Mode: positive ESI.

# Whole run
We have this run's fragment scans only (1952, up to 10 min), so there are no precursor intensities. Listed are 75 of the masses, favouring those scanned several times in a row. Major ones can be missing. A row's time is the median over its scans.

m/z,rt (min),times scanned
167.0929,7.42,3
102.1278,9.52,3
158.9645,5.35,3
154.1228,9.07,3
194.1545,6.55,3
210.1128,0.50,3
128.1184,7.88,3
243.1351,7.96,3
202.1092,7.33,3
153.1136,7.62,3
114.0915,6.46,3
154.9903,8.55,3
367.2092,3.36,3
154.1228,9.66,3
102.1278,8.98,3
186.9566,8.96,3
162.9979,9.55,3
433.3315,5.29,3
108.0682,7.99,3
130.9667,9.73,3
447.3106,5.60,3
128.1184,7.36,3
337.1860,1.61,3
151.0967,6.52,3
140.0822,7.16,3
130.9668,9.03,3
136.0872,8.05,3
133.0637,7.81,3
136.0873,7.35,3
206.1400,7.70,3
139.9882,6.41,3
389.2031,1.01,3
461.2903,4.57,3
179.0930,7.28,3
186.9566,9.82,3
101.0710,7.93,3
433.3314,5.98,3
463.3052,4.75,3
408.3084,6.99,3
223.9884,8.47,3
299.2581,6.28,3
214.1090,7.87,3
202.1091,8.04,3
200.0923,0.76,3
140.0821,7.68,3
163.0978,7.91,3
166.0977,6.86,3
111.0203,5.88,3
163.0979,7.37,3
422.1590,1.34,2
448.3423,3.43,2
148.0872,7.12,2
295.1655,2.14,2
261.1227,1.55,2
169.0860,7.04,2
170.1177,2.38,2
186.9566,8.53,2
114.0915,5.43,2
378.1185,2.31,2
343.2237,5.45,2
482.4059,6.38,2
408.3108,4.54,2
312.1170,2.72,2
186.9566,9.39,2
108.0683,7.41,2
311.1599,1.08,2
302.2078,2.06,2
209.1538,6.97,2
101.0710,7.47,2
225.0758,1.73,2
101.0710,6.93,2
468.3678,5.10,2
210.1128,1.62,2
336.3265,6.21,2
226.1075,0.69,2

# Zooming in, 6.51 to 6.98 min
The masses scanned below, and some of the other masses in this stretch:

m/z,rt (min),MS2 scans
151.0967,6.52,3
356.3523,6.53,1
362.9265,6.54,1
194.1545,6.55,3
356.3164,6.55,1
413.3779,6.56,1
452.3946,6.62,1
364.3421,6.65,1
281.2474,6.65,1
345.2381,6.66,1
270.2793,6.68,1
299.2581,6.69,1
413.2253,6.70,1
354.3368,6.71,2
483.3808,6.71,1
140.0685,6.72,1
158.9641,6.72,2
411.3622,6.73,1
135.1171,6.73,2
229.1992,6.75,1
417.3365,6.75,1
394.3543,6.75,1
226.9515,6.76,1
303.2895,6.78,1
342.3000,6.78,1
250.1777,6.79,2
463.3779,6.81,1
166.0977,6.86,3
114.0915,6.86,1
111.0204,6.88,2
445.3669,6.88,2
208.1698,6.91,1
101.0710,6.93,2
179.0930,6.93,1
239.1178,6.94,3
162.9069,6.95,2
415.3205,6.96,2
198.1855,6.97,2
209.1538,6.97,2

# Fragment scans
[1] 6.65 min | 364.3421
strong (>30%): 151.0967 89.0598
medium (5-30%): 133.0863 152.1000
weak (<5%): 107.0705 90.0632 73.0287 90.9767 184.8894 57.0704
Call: Tentatively 2-[2-(2-tetradecoxyethoxy)ethoxy]ethanol, CCCCCCCCCCCCCCOCCOCCOCCO or a related isomer (C20H42O4, [M+NH4]+).
Peak assignments: 107.0705: C4H11O3+; 151.0967: C6H15O4+

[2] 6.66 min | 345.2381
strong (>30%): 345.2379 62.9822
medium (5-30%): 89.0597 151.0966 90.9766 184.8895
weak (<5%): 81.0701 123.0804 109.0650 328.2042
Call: By mass alone: 151.0966 C6H15O4+, 123.0804 C8H11O+, 109.0650 C7H9O+, 89.0597 C4H9O2+, 81.0701 C6H9+. No formula scored well. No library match.

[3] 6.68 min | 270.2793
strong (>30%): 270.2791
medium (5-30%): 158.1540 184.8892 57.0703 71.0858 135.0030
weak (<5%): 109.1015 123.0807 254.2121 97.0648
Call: C17H36NO+; most likely C17H35NO as [M+H]+. No structure assigned.

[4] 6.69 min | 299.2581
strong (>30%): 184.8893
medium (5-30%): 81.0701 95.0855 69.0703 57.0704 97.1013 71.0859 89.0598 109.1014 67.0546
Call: The ion is C18H35O3+. Some main peaks are unassigned, so the spectrum may be mixed.

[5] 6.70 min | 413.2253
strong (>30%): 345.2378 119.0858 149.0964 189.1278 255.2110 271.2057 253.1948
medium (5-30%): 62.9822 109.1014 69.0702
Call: By mass alone: 149.0964 C10H13O+, 119.0858 C9H11+, 109.1014 C8H13+, 69.0702 C5H9+. No formula scored well. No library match.

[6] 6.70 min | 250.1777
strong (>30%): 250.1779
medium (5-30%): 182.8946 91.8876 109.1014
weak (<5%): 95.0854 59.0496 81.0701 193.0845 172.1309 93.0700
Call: The ion is C13H25NNaO2+. Another ion of the same compound would help confirm this.

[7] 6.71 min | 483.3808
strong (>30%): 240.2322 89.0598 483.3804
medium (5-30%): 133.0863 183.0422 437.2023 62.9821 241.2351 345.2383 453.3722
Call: By mass alone: 133.0863 C6H13O3+, 89.0598 C4H9O2+. No formula scored well. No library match.

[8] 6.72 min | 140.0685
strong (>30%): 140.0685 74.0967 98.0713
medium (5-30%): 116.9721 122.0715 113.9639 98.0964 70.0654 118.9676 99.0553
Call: By mass alone: 99.0553 C4H7N2O+, 98.0713 C4H8N3+, 70.0654 C4H8N+. No formula scored well. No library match.

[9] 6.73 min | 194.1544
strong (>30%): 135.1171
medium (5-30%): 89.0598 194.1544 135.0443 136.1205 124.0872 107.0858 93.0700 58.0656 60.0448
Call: Best ion formula, uncertain: C12H20NO+. This scan alone may not settle the call.
Peak assignments: 58.0656: C3H8N+; 60.0448: C2H6NO+; 93.0700: C7H9+; 107.0858: C8H11+ (C4H9NO lost); 135.1171: C10H15+ (C2H5NO lost); 194.1544: C12H20NO+ (precursor)

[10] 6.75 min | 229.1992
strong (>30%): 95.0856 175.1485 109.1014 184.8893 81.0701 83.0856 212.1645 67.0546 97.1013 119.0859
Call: The ion is C13H26NO2+. The selected precursor is its M+1 isotope peak.

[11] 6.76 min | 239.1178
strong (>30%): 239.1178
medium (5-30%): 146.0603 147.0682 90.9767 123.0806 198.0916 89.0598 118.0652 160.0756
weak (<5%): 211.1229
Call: Best ion formula, uncertain: C15H15N2O+. The call may need more than this one scan.
Peak assignments: 118.0652: C8H8N+; 123.0806: C8H11O+; 146.0603: C9H8NO+ (C6H7N lost); 147.0682: C9H9NO+•; 160.0756: C10H10NO+ (C5H5N lost); 198.0916: C13H12NO+ (C2H3N lost); 211.1229: C14H15N2+ (CO lost); 239.1178: C15H15N2O+ (precursor)

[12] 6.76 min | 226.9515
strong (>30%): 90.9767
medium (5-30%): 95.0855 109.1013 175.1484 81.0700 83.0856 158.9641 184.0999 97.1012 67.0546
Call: Likely salt cluster ion.

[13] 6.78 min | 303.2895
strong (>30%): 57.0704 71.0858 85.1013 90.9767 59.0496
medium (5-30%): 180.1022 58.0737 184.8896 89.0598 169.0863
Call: Tentatively 1-(1-dodecoxypropan-2-yloxy)propan-2-ol, CCCCCCCCCCCCOCC(C)OCC(C)O or a related isomer (C18H38O3, [M+H]+).
Peak assignments: 57.0704: C4H9+; 59.0496: C3H7O+; 71.0858: C5H11+; 85.1013: C6H13+

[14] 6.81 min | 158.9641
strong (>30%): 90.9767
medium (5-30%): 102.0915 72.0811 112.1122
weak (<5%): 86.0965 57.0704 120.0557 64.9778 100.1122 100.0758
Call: No formula scored well. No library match.

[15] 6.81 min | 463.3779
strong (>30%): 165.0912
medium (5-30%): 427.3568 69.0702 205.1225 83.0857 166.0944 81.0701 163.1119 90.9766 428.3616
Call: Tentatively Cc1c(C)c2c(c(C)c1O)CCC(C)(CCCC(C)CCCC(C)(O)CCCC(C)(C)O)O2 or a related isomer (C29H50O4, [M+H]+).
Peak assignments: 69.0702: C5H9+; 81.0701: C6H9+; 83.0857: C6H11+; 163.1119: C11H15O+; 165.0912: C10H13O2+; 205.1225: C13H17O2+; 427.3568: C29H47O2+ (2 H2O lost)
Possible structures for C29H50O4 [M+H]+ (probability): Cc1c(C)c2c(c(C)c1O)CCC(C)(CCCC(C)CCCC(C)(O)CCCC(C)(C)O)O2: 0.15; Cc1c(C)c2c(c(C)c1O)CCC(C)(CCCC(C)CC(O)CC(C)CCCC(C)(C)O)O2: 0.05; something else: 0.80

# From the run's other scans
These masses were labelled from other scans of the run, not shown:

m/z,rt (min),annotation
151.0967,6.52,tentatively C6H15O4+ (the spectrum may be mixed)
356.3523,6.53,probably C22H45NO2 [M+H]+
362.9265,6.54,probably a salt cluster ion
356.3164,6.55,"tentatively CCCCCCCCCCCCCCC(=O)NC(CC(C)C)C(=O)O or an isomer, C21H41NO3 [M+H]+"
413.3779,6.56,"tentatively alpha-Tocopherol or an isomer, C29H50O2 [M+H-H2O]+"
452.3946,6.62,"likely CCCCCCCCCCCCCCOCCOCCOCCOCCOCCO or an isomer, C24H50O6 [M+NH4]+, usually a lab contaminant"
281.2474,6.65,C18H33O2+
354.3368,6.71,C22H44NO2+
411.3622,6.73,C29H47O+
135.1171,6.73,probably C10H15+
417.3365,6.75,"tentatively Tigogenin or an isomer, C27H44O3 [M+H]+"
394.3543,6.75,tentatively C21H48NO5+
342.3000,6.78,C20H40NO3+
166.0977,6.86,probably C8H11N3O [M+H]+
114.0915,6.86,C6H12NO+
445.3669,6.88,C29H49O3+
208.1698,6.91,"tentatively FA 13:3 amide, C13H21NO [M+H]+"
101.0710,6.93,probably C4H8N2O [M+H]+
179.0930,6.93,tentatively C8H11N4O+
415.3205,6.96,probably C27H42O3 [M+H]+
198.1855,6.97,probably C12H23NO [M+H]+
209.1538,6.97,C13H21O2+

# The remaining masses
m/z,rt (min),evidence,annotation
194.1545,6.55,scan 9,tentatively C12H20NO+
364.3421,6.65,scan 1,"tentatively 2-[2-(2-tetradecoxyethoxy)ethoxy]ethanol or an isomer, C20H42O4 [M+NH4]+, usually a lab contaminant"
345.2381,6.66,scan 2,unassigned
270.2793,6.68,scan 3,probably C17H35NO [M+H]+
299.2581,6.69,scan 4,probably C18H35O3+ (the spectrum may be mixed)
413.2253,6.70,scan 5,unassigned
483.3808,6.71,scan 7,unassigned
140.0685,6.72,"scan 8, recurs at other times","unassigned (perhaps background, or a peak's tail)"
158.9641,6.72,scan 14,unassigned
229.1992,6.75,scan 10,perhaps an isotope peak of C13H26NO2+
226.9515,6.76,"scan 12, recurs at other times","probably a salt cluster ion (perhaps background, or a peak's tail)"
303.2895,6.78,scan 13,"tentatively 1-(1-dodecoxypropan-2-yloxy)propan-2-ol or an isomer, C18H38O3 [M+H]+, usually a lab contaminant"
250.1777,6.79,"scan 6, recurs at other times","probably C13H25NNaO2+ (perhaps background, or a peak's tail)"
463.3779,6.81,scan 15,"tentatively Cc1c(C)c2c(c(C)c1O)CCC(C)(CCCC(C)CCCC(C)(O)CCCC(C)(C)O)O2 or an isomer, C29H50O4 [M+H]+"
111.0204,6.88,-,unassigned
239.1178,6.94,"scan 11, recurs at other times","tentatively C15H15N2O+ (perhaps background, or a peak's tail)"
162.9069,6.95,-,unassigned